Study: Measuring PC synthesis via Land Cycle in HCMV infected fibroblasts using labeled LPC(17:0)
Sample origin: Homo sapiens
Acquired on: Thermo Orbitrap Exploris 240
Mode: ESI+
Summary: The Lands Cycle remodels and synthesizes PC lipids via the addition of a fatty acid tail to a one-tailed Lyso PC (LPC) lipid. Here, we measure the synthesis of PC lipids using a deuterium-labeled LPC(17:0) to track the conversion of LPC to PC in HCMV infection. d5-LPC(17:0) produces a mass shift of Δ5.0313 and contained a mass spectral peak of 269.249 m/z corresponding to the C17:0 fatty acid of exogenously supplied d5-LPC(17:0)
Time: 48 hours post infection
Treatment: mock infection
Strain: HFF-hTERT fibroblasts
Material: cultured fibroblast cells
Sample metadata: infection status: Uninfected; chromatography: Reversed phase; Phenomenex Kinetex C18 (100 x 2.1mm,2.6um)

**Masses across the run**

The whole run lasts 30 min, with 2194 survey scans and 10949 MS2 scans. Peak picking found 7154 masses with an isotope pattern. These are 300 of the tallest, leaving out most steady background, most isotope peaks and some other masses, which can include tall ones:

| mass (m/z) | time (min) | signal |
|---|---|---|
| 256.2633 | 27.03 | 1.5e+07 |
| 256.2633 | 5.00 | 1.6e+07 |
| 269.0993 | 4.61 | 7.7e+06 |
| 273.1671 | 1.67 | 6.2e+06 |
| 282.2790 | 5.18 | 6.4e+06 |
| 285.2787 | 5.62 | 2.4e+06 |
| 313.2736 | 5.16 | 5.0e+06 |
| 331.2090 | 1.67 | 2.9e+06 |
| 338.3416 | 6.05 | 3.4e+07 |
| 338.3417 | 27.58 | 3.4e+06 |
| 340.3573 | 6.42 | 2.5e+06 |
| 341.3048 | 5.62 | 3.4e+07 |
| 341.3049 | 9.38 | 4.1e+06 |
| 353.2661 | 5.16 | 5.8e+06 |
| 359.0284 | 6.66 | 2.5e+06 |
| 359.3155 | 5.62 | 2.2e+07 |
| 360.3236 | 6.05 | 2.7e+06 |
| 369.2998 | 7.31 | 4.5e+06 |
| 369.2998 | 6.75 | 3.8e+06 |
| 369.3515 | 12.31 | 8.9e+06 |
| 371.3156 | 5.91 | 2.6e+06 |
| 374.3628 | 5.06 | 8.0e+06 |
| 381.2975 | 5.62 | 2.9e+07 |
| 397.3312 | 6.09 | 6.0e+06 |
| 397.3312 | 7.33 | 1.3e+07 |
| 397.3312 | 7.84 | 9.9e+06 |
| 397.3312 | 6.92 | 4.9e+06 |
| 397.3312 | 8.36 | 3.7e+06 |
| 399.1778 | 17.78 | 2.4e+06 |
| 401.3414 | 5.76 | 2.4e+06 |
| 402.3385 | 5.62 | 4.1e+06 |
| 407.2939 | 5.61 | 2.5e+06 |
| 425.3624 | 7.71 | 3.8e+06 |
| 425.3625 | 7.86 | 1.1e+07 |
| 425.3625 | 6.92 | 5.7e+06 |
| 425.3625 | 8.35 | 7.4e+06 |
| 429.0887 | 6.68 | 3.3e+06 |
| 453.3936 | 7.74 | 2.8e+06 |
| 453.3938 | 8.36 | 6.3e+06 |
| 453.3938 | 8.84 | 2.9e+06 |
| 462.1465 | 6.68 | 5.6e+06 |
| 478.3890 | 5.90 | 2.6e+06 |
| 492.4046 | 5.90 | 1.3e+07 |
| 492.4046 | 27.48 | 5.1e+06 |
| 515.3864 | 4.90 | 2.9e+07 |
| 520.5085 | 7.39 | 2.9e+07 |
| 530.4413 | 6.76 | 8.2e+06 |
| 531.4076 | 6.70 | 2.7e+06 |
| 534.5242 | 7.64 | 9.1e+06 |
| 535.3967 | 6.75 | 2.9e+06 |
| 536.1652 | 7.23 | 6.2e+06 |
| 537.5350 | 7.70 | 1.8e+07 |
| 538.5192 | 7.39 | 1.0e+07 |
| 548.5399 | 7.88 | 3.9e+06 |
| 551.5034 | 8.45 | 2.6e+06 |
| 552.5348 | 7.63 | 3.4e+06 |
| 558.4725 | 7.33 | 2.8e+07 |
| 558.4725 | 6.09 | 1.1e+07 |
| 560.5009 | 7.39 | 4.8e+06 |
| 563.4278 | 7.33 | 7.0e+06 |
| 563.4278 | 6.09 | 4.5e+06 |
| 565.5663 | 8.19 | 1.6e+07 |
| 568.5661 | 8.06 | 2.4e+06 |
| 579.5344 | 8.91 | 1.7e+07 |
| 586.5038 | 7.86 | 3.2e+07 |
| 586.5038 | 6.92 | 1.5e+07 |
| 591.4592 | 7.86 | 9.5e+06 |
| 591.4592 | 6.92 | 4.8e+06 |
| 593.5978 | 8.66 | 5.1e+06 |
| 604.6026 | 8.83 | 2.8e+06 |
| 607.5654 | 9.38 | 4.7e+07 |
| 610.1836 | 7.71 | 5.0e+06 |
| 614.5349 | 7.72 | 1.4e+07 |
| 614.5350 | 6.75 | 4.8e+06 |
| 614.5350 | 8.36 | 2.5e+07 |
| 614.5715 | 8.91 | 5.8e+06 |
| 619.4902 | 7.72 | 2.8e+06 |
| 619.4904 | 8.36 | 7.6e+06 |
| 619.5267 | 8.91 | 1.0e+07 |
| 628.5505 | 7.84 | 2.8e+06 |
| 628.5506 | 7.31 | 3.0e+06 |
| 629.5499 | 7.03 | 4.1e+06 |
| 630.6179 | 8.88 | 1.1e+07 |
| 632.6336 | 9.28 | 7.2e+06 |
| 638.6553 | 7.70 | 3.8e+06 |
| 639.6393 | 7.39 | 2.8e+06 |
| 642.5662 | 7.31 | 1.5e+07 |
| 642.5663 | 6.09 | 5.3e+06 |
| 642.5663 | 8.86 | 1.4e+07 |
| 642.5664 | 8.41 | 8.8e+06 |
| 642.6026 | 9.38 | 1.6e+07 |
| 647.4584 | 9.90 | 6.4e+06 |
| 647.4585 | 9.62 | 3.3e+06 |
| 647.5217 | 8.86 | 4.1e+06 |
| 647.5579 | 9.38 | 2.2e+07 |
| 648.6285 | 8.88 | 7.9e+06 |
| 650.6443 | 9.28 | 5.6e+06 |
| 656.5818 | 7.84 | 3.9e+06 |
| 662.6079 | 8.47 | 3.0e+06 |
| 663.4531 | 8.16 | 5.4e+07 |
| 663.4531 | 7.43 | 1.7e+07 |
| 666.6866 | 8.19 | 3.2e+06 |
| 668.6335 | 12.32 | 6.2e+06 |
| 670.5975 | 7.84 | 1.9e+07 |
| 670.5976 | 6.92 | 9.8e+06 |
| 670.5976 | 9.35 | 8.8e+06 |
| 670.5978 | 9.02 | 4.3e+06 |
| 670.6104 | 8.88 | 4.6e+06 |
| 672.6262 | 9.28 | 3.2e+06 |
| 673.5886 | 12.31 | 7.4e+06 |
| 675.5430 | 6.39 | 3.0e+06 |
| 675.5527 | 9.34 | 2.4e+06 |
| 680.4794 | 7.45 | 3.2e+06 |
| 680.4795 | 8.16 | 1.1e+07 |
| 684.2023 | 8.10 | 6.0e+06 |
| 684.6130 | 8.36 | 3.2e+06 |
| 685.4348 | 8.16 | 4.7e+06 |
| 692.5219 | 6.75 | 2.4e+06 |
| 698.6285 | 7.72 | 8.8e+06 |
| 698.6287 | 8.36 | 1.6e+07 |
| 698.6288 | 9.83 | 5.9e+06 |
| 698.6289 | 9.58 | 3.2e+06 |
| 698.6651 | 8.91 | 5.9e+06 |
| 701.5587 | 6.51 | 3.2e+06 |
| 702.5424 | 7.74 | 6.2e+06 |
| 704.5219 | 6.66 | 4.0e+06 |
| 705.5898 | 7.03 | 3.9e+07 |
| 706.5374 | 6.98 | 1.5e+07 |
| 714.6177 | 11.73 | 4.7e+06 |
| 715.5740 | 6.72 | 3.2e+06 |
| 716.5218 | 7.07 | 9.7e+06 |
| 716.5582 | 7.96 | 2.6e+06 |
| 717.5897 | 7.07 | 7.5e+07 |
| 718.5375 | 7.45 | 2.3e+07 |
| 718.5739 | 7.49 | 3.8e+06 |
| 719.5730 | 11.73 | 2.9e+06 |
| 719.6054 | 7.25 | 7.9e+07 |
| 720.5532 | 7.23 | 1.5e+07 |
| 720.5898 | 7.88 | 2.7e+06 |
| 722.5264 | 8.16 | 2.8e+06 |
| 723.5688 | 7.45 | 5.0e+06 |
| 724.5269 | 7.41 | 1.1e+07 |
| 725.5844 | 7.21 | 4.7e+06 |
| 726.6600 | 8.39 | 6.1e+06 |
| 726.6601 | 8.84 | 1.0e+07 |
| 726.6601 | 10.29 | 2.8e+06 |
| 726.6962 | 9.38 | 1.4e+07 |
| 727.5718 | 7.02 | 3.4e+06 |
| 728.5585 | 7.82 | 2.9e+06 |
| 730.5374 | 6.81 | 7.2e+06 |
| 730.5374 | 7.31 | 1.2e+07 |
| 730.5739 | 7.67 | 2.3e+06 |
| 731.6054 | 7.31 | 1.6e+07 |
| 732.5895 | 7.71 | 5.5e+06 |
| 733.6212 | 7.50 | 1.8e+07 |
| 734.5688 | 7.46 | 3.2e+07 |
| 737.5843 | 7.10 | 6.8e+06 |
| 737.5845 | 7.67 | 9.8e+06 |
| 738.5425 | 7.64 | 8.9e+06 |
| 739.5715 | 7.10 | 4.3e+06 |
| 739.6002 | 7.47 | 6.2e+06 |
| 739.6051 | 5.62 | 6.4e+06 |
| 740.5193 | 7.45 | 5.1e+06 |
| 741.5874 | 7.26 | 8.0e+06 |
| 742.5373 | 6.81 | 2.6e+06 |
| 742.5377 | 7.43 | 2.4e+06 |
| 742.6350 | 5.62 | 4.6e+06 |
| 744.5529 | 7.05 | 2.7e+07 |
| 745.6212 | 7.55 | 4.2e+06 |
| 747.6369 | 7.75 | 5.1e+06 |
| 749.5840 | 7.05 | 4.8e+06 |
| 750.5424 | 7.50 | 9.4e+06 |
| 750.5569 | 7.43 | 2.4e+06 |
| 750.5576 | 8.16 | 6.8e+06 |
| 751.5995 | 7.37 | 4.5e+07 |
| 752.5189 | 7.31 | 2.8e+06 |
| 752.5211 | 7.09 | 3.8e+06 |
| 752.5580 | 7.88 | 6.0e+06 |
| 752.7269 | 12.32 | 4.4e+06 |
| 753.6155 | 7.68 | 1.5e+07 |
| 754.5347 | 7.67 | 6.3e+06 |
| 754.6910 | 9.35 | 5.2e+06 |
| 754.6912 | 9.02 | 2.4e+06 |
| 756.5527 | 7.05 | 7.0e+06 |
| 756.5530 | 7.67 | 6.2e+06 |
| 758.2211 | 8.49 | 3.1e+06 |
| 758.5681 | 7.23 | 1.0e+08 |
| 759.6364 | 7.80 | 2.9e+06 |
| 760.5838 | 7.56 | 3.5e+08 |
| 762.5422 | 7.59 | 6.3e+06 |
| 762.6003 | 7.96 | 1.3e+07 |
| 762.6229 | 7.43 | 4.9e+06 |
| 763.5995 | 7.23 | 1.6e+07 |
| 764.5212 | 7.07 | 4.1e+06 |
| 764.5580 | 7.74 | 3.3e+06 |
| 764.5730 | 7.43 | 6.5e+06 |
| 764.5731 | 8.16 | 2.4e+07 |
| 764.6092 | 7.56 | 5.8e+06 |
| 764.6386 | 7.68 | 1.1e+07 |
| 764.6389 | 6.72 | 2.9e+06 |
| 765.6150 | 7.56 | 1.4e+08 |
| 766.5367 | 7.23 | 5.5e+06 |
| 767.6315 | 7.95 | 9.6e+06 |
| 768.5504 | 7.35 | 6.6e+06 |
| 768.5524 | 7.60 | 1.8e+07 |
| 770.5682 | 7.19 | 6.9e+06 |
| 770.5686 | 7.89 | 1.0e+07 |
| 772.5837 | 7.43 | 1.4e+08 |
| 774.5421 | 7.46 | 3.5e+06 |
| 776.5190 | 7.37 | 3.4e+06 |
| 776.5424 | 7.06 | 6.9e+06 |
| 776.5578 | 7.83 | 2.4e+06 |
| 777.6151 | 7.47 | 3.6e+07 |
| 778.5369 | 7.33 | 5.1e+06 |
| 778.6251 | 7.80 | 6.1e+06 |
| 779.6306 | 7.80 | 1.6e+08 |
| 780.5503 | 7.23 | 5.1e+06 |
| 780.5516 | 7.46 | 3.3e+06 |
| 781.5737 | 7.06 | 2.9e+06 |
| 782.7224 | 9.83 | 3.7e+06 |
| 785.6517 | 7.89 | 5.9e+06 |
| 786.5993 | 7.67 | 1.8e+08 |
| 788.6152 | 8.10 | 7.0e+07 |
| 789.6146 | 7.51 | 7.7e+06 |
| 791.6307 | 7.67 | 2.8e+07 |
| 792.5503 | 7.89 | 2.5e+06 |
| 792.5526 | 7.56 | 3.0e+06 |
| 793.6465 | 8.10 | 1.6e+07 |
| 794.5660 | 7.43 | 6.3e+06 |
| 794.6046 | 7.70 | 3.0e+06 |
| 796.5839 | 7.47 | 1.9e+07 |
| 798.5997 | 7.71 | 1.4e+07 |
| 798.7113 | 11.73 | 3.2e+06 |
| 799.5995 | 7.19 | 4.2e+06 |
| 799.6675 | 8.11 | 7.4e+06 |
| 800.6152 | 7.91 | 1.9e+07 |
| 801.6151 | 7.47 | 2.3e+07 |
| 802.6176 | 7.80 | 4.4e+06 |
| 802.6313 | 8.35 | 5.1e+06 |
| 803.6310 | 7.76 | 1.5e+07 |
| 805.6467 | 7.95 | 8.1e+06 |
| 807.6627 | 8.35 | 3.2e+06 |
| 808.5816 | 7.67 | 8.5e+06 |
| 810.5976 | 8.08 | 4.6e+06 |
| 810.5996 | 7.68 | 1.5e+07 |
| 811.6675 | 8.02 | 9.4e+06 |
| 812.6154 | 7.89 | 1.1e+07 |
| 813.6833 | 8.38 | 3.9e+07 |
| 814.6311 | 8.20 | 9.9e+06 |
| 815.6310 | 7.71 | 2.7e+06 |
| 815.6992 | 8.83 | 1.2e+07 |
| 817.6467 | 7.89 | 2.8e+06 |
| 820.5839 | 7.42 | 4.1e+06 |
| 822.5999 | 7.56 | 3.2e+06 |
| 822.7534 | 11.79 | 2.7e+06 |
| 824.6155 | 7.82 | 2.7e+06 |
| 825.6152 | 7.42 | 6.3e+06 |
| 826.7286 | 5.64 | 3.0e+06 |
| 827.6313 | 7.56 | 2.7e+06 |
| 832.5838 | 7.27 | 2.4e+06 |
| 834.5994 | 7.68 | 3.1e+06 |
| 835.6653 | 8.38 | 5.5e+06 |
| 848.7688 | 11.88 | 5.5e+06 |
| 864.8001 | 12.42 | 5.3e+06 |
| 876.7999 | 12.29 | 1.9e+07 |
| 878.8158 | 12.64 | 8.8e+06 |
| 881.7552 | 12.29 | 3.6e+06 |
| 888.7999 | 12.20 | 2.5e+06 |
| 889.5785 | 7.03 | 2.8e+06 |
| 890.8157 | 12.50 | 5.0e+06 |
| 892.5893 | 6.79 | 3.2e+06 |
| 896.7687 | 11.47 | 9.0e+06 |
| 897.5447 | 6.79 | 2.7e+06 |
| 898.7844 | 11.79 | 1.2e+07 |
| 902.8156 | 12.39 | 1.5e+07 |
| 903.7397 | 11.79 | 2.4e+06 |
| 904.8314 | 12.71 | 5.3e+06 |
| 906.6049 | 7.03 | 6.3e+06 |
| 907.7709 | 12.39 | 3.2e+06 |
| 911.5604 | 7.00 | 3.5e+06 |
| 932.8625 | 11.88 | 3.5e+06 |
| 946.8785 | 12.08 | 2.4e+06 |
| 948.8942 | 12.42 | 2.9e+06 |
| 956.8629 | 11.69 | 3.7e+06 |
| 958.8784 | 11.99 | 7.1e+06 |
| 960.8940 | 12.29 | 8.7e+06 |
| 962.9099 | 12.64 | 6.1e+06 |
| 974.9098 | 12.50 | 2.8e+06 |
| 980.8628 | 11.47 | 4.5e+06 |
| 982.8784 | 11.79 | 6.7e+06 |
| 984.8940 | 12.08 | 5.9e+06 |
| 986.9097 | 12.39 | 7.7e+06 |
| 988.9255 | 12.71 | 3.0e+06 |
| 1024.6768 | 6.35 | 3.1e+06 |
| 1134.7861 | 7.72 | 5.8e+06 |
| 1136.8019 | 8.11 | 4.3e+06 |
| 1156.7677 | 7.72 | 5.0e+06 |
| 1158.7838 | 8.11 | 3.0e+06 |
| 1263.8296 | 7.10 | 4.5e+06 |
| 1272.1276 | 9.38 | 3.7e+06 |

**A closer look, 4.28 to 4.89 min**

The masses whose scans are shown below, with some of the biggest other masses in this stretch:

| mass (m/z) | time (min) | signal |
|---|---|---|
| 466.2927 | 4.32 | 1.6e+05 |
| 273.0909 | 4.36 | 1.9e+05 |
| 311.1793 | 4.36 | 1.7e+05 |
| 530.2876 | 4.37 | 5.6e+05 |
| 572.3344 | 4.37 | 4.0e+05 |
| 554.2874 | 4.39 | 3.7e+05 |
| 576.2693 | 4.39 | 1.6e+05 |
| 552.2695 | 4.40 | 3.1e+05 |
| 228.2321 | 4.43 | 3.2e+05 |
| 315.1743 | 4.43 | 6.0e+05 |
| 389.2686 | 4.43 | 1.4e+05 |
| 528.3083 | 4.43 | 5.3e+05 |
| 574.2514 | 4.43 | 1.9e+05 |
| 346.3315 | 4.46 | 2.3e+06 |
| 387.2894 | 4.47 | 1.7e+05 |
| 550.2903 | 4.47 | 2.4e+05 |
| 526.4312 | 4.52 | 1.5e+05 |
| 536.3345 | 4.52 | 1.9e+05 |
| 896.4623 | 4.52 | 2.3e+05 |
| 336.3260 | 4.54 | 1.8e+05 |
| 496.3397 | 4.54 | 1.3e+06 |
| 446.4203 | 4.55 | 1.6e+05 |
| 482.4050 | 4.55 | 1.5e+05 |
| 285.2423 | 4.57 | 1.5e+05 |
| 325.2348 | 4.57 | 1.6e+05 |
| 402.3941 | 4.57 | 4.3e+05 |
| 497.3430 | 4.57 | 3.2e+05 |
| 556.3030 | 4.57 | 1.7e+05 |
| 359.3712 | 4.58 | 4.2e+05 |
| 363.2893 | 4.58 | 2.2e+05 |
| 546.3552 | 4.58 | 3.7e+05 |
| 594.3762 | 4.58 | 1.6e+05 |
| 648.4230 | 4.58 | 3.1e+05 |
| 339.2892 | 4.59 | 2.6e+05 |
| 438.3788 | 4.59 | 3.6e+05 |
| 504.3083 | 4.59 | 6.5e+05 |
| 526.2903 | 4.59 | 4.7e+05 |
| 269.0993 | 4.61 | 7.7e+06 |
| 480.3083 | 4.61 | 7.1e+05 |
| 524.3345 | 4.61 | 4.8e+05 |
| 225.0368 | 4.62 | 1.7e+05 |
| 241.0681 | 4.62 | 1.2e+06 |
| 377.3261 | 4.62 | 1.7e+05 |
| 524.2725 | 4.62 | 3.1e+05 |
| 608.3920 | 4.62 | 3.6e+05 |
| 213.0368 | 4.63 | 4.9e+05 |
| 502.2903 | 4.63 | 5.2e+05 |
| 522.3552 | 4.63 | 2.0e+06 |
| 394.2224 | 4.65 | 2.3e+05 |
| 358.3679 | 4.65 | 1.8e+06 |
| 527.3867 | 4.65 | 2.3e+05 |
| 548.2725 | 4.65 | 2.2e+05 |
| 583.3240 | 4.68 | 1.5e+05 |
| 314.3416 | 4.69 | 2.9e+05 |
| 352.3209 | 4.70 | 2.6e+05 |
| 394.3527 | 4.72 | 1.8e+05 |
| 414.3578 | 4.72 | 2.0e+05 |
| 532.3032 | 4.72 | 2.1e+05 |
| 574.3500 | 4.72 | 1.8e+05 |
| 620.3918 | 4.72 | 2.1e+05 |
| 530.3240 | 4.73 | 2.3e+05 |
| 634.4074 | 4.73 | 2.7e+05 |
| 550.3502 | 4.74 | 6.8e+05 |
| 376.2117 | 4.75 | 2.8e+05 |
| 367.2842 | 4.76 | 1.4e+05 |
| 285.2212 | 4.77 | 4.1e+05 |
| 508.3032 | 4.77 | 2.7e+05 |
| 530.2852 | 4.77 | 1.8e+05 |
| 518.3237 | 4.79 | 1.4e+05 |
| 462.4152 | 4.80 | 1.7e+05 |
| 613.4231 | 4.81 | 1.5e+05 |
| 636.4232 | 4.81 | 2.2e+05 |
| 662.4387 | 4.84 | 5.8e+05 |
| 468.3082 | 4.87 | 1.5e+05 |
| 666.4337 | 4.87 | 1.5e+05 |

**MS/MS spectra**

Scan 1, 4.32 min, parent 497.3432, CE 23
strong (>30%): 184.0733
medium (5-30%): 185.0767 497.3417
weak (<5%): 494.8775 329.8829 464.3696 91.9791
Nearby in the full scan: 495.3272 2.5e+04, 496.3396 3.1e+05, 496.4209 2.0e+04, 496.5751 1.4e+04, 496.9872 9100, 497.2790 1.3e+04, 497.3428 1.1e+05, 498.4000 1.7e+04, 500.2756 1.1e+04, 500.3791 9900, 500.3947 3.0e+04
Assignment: Ion formula probably C24H51NO7P+. What was isolated is the M+1 isotope of that ion.

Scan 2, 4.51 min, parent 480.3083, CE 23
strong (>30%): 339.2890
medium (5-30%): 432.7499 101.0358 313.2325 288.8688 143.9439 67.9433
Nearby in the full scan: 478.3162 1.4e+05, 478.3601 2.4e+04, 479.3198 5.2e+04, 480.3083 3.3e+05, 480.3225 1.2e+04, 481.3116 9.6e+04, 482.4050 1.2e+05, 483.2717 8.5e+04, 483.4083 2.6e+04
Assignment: [M+H]+ of LPE 18:1, C23H46NO7P (rule-based lipid annotation). Double-bond position and branching are not determined.
Peaks: m/z 339.2890 C21H39O3+

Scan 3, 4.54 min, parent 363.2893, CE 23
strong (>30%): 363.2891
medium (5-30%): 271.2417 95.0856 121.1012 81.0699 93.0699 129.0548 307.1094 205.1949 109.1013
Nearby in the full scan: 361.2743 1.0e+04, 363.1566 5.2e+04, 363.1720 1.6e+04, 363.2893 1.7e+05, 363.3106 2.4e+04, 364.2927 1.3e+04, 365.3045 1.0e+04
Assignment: Ion formula probably C23H39O3+.
Peaks: m/z 363.2891 C23H39O3+ precursor; m/z 271.2417 C20H31+; m/z 205.1949 C15H25+; m/z 129.0548 C6H9O3+; m/z 121.1012 C9H13+; m/z 109.1013 C8H13+; m/z 95.0856 C7H11+; m/z 93.0699 C7H9+; m/z 81.0699 C6H9+

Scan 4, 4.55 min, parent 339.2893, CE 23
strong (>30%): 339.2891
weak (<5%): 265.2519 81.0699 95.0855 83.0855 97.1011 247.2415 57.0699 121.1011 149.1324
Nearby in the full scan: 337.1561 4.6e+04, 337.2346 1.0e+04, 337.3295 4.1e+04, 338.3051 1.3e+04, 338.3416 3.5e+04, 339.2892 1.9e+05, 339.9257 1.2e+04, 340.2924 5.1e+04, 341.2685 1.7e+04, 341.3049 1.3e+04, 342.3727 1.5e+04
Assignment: Appears at about the same time as scan 2, whose fragments include this mass, so it may be a piece formed before the scan. Going by this scan only: Composition C21H39O3+; not identified further. Likely class: Glycerolipids. May be an in-source fragment.
Peaks: m/z 339.2891 C21H39O3+ precursor; m/z 265.2519 C18H33O+; m/z 247.2415 C18H31+; m/z 149.1324 C11H17+; m/z 121.1011 C9H13+; m/z 97.1011 C7H13+; m/z 95.0855 C7H11+; m/z 83.0855 C6H11+; m/z 81.0699 C6H9+; m/z 57.0699 C4H9+

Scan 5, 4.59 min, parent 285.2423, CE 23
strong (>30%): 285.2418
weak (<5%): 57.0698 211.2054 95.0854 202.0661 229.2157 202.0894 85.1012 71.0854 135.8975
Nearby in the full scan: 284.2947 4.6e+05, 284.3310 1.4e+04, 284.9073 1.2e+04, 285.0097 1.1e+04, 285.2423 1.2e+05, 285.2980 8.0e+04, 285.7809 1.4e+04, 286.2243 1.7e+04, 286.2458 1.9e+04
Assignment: Composition C17H33O3+; not identified further.
Peaks: m/z 285.2418 C17H33O3+ precursor; m/z 229.2157 C14H29O2+; m/z 211.2054 C14H27O+; m/z 95.0854 C7H11+; m/z 85.1012 C6H13+; m/z 71.0854 C5H11+; m/z 57.0698 C4H9+

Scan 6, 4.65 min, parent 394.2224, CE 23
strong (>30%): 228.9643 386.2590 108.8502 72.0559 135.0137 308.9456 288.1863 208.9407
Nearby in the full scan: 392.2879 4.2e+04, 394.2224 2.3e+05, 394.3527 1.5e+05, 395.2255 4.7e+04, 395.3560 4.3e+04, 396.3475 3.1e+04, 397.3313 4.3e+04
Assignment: Ion formula probably C21H32NO6+. This scan alone may not settle the call. Much of the strong signal is not assigned to this ion.

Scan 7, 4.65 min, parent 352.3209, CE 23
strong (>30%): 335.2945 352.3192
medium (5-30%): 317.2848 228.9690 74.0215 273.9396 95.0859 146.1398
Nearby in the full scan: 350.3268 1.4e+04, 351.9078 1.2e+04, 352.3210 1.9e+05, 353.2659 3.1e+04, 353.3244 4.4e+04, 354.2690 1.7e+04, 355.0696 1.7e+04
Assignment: Composition C22H42NO2+; not identified further.
Peaks: m/z 352.3192 C22H42NO2+ precursor; m/z 335.2945 C22H39O2+; m/z 317.2848 C22H37O+; m/z 95.0859 C7H11+

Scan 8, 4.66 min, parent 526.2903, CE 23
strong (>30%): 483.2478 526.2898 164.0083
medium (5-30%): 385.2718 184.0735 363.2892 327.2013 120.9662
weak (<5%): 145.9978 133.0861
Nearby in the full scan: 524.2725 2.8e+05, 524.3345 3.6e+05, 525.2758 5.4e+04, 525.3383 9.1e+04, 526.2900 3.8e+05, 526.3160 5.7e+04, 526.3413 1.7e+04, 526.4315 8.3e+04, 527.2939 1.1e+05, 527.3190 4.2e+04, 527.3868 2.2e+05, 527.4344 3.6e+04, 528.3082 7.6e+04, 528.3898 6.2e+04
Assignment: Ion formula probably C25H46NNaO7P+. Likely class: Glycerophospholipids.
Peaks: m/z 526.2898 C25H46NNaO7P+ precursor; m/z 483.2478 C23H41NaO7P+; m/z 363.2892 C23H39O3+; m/z 164.0083 C2H8NNaO4P+

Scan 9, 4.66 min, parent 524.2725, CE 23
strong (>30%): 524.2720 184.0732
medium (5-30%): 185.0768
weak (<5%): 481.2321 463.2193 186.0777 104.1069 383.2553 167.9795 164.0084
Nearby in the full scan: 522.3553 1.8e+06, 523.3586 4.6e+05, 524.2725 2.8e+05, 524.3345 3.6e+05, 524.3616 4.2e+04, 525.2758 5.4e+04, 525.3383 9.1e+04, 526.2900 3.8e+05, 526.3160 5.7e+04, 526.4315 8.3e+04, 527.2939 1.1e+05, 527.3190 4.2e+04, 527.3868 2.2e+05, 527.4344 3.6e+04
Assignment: Appears at about the same time as scan 2, and the two masses fit one molecule, C23H46NO7P, as [M+H]+ there and [M+2Na-H]+ here. Going by this scan only: Formula candidates: C27H39N3NaO6+, score 0.10. The spectrum may be mixed.

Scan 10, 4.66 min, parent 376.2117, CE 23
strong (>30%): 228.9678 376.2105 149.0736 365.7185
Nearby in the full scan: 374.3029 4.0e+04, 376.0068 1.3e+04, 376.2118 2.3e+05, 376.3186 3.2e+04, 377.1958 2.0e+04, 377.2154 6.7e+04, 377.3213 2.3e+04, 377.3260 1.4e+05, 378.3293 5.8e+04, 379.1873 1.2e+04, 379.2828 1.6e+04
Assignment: Ion formula probably C21H30NO5+. This scan alone may not settle the call.

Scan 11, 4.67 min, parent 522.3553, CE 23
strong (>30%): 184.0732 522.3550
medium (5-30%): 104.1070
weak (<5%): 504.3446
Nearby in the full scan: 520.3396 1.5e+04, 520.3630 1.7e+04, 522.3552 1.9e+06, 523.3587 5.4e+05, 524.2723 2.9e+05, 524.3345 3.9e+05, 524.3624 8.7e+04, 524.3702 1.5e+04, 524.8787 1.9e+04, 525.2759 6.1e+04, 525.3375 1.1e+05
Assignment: Composition C26H53NO7P+; not identified further. Likely class: Glycerophospholipids.
Peaks: m/z 522.3550 C26H53NO7P+ precursor; m/z 504.3446 C26H51NO6P+; m/z 184.0732 C5H15NO4P+; m/z 104.1070 C5H14NO+

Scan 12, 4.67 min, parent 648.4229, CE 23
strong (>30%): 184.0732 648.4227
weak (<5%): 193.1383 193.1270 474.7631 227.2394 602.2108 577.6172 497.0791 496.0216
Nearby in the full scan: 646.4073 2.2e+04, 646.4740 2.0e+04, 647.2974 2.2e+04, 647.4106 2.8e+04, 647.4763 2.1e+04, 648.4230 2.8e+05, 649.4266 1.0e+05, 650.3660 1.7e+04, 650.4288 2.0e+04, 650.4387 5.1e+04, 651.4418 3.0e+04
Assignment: Likely formula C33H64NO10P ([M+H-H2O]+, ion C33H63NO9P+). Likely class: Glycerophospholipids.
Peaks: m/z 648.4227 C33H63NO9P+ precursor; m/z 184.0732 C5H15NO4P+

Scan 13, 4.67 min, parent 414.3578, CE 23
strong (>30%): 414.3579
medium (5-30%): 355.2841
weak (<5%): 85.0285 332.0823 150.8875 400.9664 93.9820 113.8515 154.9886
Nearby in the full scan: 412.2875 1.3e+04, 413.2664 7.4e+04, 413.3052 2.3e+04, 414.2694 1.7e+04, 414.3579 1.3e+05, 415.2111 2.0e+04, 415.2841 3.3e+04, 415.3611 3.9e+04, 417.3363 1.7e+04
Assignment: Ion formula probably C24H48NO4+. Likely class: Fatty Acyls.
Peaks: m/z 414.3579 C24H48NO4+ precursor; m/z 355.2841 C21H39O4+; m/z 85.0285 C4H5O2+

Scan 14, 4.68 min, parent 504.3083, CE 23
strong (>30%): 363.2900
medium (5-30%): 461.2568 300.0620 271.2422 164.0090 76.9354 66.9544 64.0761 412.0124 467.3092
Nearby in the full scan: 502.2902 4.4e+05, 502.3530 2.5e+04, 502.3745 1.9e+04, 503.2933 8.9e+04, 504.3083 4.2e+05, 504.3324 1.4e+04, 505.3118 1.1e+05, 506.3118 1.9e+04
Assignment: Elutes with scan 8, and the two masses fit one molecule, C25H46NO7P, as [M+Na]+ there and [M+H]+ here. LPE 20:3, C25H46NO7P, [M+H]+; lysophosphatidylethanolamine by its class-specific fragments. Double-bond position and branching are not determined.
Peaks: m/z 363.2900 C23H39O3+; m/z 271.2422 C20H31+

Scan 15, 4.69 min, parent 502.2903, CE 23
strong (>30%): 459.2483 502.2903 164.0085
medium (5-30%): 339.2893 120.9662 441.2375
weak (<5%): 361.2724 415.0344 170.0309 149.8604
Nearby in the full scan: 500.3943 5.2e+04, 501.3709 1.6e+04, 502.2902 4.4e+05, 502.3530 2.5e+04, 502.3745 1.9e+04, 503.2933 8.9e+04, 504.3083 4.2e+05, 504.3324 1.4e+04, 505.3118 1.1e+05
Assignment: Comes out with scan 2, and the two masses fit one molecule, C23H46NO7P, as [M+H]+ there and [M+Na]+ here. LPE 18:1, C23H46NO7P, [M+Na]+ (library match). Double-bond position and branching are not determined. (lysophosphatidylethanolamine).
Peaks: m/z 502.2903 C23H46NNaO7P+ precursor; m/z 459.2483 C21H41NaO7P+; m/z 441.2375 C21H39NaO6P+; m/z 339.2893 C21H39O3+; m/z 164.0085 C2H8NNaO4P+

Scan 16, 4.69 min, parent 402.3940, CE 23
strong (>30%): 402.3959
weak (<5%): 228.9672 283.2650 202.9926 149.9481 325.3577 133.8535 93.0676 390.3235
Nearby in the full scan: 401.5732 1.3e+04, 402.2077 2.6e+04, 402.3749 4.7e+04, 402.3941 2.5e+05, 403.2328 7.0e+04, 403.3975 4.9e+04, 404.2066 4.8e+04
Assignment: Ion formula probably C24H52NO3+. This scan alone may not settle the call.

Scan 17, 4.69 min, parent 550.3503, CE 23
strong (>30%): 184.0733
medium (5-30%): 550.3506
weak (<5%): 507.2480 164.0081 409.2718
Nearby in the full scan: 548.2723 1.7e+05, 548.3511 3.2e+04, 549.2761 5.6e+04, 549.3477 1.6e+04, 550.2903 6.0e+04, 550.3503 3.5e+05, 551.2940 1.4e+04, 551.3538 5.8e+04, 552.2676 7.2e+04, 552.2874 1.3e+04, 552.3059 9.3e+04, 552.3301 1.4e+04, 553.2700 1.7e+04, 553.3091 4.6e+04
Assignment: Ion formula probably C27H53NO8P+. Likely class: Glycerophospholipids.
Peaks: m/z 550.3506 C27H53NO8P+ precursor; m/z 184.0733 C5H15NO4P+

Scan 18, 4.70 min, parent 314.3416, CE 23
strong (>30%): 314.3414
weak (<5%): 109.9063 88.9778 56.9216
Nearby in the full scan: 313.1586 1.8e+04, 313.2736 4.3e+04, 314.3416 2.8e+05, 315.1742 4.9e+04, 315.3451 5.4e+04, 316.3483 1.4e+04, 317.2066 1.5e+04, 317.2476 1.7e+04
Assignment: Ion formula probably C20H44NO+.

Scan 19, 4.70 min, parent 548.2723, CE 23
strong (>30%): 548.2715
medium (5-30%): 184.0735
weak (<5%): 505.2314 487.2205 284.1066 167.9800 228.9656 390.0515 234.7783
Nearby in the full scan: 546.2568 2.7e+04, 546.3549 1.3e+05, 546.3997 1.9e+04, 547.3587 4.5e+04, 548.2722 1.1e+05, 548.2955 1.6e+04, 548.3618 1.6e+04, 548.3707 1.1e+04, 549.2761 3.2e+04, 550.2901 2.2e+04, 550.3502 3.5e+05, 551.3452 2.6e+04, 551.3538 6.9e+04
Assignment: Comes out with scan 14, and together they fit one molecule, C25H46NO7P, as [M+H]+ there and [M+2Na-H]+ here. Without that clue: Composition C27H44NNaO7P+; not identified further. Likely class: Glycerophospholipids. This scan alone may not settle the call.
Peaks: m/z 548.2715 C27H44NNaO7P+ precursor; m/z 505.2314 C25H39NaO7P+; m/z 487.2205 C25H37NaO6P+; m/z 284.1066 C20H14NO+

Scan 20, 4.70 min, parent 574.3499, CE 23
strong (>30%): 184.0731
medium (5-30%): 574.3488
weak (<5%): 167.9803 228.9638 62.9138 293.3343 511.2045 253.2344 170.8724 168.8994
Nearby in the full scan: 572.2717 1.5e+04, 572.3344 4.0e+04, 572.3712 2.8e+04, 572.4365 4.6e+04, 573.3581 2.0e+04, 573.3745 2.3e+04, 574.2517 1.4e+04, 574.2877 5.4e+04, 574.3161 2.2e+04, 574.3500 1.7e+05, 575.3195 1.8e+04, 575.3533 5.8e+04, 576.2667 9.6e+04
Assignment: Ion formula probably C29H53NO8P+.
Peaks: m/z 574.3488 C29H53NO8P+ precursor; m/z 184.0731 C5H15NO4P+

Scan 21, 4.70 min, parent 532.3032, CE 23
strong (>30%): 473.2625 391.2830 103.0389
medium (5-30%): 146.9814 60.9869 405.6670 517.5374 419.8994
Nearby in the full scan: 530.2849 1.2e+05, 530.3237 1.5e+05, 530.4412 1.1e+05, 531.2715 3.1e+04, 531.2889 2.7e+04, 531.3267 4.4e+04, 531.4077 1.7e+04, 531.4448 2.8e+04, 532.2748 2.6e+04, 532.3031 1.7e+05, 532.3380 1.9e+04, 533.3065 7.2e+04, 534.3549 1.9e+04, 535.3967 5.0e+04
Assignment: Ion formula probably C26H47NO8P+. This scan alone may not settle the call.

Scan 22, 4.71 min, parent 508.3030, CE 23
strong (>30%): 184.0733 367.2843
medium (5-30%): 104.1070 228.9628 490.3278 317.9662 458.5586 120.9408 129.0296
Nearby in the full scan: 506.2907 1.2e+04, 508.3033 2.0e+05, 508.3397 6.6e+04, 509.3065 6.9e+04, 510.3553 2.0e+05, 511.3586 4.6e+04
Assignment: Composition C24H47NO8P+; not identified further. Likely class: Glycerophospholipids.
Peaks: m/z 367.2843 C22H39O4+; m/z 184.0733 C5H15NO4P+; m/z 104.1070 C5H14NO+

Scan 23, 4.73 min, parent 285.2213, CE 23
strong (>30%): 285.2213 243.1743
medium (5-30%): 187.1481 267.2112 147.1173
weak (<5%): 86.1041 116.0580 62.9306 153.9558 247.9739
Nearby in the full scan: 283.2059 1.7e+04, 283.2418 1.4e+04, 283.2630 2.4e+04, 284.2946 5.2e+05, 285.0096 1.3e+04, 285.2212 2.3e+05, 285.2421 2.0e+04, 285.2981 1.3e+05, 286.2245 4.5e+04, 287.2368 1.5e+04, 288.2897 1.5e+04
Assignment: Composition C20H29O+; not identified further. Likely class: Prenol lipids.
Peaks: m/z 285.2213 C20H29O+ precursor; m/z 267.2112 C20H27+; m/z 243.1743 C17H23O+; m/z 187.1481 C14H19+; m/z 147.1173 C11H15+

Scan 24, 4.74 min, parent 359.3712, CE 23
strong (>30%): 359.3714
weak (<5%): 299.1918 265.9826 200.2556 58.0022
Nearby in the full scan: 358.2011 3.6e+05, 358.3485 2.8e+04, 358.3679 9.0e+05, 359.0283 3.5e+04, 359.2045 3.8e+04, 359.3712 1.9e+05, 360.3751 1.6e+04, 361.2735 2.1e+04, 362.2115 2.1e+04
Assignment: Ion formula probably C22H48NO2+. What was isolated is the M+1 isotope of that ion.

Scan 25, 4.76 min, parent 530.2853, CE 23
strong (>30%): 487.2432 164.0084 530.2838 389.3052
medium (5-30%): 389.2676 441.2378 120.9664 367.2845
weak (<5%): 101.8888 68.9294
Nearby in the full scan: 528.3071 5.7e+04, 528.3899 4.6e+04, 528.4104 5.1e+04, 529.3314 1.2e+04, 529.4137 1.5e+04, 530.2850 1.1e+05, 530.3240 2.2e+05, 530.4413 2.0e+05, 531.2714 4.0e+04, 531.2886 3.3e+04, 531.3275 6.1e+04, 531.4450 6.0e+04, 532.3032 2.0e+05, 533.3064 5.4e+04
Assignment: Likely formula C24H46NO8P ([M+Na]+, ion C24H46NNaO8P+). Likely class: Glycerophospholipids. The spectrum may be mixed.
Peaks: m/z 530.2838 C24H46NNaO8P+ precursor; m/z 487.2432 C22H41NaO8P+; m/z 441.2378 C21H39NaO6P+; m/z 367.2845 C22H39O4+; m/z 164.0084 C2H8NNaO4P+

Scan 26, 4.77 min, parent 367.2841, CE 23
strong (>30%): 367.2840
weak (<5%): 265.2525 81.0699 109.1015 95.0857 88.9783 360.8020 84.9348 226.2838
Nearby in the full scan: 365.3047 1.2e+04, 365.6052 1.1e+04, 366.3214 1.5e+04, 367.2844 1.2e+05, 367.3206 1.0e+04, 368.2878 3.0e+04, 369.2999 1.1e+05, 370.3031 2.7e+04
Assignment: Comes out with scan 22, whose fragments include this mass, so it may be a piece broken off in the ion source. Without that clue: Ion formula probably C22H39O4+.
Peaks: m/z 367.2840 C22H39O4+ precursor; m/z 265.2525 C18H33O+; m/z 109.1015 C8H13+; m/z 95.0857 C7H11+; m/z 81.0699 C6H9+
Chance of each structure for C22H38O4 [M+H]+: Officinoic acid B, CCCCCCCC(C)=CC(=O)OC(C)CCCCC=C(C)CC(=O)O: 0.11; O=C(O)C1(CCCCCCCCCCCCC2(C(=O)O)CCC2)CCC1: 0.04; not listed: 0.85

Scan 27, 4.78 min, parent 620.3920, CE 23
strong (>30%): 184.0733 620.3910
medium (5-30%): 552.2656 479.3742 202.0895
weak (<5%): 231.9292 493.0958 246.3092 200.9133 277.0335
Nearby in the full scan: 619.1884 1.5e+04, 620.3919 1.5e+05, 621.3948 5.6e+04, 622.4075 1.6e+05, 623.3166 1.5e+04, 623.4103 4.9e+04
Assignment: Ion formula probably C31H59NO9P+. Likely class: Glycerophospholipids.
Peaks: m/z 620.3910 C31H59NO9P+ precursor; m/z 479.3742 C29H51O5+; m/z 184.0733 C5H15NO4P+

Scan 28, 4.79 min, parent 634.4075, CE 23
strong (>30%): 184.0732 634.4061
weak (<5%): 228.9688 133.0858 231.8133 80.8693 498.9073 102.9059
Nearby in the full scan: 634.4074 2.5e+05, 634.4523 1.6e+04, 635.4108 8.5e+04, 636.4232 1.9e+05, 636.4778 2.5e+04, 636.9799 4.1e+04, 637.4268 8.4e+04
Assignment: A weak lead: PS 26:0, C32H62NO10P, [M+H-H2O]+.
Peaks: m/z 634.4061 C32H61NO9P+ precursor; m/z 184.0732 C5H15NO4P+

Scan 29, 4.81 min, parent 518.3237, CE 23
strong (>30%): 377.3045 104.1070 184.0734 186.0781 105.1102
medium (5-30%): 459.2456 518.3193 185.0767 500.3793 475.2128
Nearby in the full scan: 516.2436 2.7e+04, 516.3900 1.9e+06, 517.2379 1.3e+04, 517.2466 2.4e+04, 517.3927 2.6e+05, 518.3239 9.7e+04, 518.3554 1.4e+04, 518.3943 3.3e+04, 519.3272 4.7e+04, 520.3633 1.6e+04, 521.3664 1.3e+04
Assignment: Composition C26H49NO7P+; not identified further. Likely class: Glycerophospholipids.
Peaks: m/z 518.3193 C26H49NO7P+ precursor; m/z 377.3045 C24H41O3+; m/z 184.0734 C5H15NO4P+; m/z 104.1070 C5H14NO+

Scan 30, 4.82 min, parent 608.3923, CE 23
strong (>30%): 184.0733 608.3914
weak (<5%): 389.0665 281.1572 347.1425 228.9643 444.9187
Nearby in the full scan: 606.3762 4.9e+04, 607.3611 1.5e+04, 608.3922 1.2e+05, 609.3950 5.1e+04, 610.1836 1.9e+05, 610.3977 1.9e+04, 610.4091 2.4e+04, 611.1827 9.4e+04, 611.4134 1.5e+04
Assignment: Likely the lipid PC 22:1;O (C30H59NO9P, [M]+).
Peaks: m/z 608.3914 C30H59NO9P+ precursor; m/z 184.0733 C5H15NO4P+

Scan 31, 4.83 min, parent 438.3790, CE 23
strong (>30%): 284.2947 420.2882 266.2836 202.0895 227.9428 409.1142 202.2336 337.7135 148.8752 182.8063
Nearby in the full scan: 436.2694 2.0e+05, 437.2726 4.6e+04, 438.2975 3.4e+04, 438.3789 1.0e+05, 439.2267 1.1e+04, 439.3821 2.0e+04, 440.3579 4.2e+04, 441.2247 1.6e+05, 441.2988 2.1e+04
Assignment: Composition C23H52NO6+; not identified further. This scan alone may not settle the call.

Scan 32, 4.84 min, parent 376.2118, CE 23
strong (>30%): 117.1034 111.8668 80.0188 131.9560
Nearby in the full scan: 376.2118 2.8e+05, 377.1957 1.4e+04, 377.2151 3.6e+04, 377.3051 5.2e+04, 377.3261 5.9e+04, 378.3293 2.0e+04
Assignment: Ion formula probably C21H30NO5+. This scan alone may not settle the call.

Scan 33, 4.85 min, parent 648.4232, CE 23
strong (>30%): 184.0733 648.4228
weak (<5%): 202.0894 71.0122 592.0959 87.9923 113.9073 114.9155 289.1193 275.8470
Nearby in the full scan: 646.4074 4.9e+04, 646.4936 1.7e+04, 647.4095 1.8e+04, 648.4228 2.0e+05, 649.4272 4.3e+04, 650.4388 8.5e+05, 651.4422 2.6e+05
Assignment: Ion formula probably C33H63NO9P+.
Peaks: m/z 648.4228 C33H63NO9P+ precursor; m/z 184.0733 C5H15NO4P+

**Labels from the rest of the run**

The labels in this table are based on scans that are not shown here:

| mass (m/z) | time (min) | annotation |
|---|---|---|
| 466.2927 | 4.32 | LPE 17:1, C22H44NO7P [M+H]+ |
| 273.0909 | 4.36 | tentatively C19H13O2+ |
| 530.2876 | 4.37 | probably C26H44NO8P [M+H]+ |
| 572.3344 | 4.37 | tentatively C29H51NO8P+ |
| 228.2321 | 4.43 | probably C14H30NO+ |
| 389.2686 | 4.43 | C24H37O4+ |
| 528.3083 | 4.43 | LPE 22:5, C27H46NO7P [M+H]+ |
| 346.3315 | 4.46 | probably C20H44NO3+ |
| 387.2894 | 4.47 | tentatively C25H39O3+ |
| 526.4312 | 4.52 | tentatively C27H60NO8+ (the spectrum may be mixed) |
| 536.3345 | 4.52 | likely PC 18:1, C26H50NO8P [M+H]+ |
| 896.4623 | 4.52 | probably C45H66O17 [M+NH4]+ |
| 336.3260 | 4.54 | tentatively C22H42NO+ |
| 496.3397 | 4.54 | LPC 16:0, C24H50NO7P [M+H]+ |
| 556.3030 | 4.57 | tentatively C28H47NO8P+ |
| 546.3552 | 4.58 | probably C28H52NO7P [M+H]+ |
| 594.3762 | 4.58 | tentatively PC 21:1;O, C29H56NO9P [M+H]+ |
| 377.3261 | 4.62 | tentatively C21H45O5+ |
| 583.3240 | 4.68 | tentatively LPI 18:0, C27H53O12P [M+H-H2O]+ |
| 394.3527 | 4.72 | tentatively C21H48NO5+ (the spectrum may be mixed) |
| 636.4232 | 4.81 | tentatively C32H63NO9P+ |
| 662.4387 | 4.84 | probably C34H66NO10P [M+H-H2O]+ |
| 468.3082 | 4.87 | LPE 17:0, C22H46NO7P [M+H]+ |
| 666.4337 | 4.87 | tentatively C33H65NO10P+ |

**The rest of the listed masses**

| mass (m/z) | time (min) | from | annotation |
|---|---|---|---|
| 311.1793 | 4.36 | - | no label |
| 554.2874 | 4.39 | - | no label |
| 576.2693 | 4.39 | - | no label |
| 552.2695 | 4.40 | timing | probably [M+Na]+ of the molecule that gives 530.2876 (C26H44NO8P) |
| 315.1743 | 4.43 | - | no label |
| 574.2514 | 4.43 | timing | probably [M+2Na-H]+ of the molecule that gives 530.2876 (C26H44NO8P) |
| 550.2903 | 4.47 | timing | probably [M+Na]+ of the molecule that gives 528.3083 (LPE 22:5) |
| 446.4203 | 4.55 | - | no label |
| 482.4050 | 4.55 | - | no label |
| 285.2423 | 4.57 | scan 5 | C17H33O3+ |
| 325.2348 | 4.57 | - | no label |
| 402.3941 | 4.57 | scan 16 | tentatively C24H52NO3+ |
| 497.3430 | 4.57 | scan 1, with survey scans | probably an isotope peak of 496.3397 |
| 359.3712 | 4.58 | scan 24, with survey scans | probably an isotope peak of 358.3679 |
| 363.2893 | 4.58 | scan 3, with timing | C23H39O3+, probably an in-source fragment of the molecule that gives 504.3083 (LPE 20:3) |
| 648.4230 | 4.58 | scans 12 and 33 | probably C33H64NO10P [M+H-H2O]+ |
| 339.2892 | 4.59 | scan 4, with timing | C21H39O3+, probably an in-source fragment of the molecule that gives 480.3083 (LPE 18:1) |
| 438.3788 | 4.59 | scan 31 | probably C23H52NO6+ |
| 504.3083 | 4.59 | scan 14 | LPE 20:3, C25H46NO7P [M+H]+ |
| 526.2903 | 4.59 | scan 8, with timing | probably [M+Na]+ of the molecule that gives 504.3083 (LPE 20:3) |
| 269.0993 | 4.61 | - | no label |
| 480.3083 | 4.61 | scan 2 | LPE 18:1, C23H46NO7P [M+H]+ |
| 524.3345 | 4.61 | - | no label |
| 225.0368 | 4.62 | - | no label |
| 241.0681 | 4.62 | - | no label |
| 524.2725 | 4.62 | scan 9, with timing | probably [M+2Na-H]+ of the molecule that gives 480.3083 (LPE 18:1) |
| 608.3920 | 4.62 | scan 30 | likely PC 22:1;O, C30H59NO9P [M]+ |
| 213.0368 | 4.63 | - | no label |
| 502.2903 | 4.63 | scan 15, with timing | probably [M+Na]+ of the molecule that gives 480.3083 (LPE 18:1) |
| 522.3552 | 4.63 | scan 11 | C26H53NO7P+ |
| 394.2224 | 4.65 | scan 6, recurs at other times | tentatively C21H32NO6+ (the spectrum may be mixed) (perhaps background, or a peak's tail) |
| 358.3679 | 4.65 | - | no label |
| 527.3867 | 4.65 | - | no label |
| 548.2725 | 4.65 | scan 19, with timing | probably C27H44NNaO7P+, though it may just be [M+2Na-H]+ of the molecule that gives 504.3083 (LPE 20:3) |
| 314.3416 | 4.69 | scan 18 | tentatively C20H44NO+ |
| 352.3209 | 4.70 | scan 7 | C22H42NO2+ |
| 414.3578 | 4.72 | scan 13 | tentatively C24H48NO4+ |
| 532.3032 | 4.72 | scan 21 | tentatively C26H47NO8P+ |
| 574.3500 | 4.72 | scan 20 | tentatively C29H53NO8P+ |
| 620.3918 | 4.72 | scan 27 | tentatively C31H59NO9P+ |
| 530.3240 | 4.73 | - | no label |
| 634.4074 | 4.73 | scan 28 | tentatively PS 26:0, C32H62NO10P [M+H-H2O]+ |
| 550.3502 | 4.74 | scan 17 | tentatively C27H53NO8P+ |
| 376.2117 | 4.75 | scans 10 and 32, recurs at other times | tentatively C21H30NO5+ (perhaps background, or a peak's tail) |
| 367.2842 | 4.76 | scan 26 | tentatively C22H39O4+ |
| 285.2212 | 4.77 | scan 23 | C20H29O+ |
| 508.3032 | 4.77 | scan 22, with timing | probably [M+H]+ of the molecule that gives 530.2852 (C24H46NO8P) |
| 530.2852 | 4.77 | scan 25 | probably C24H46NO8P [M+Na]+ (the spectrum may be mixed) |
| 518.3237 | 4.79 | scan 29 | C26H49NO7P+ |
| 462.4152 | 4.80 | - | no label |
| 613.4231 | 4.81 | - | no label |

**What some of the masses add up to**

- At 4.37 min, 3 masses probably come from one molecule, C26H44NO8P: 530.2876 [M+H]+, 552.2695 [M+Na]+ and 574.2514 [M+2Na-H]+.
- At 4.43 min, 2 masses probably come from one molecule, LPE 22:5 (C27H46NO7P): 528.3083 [M+H]+ and 550.2903 [M+Na]+.
- At 4.59 min, 3 masses probably come from one molecule, LPE 20:3 (C25H46NO7P): 504.3083 [M+H]+, 526.2903 [M+Na]+ and 363.2893 fragment.
- At 4.61 min, 4 masses probably come from one molecule, LPE 18:1 (C23H46NO7P): 480.3083 [M+H]+, 502.2903 [M+Na]+, 524.2725 [M+2Na-H]+ and 339.2892 fragment.
- At 4.77 min, 2 masses probably come from one molecule, C24H46NO8P: 530.2852 [M+Na]+ and 508.3032 [M+H]+.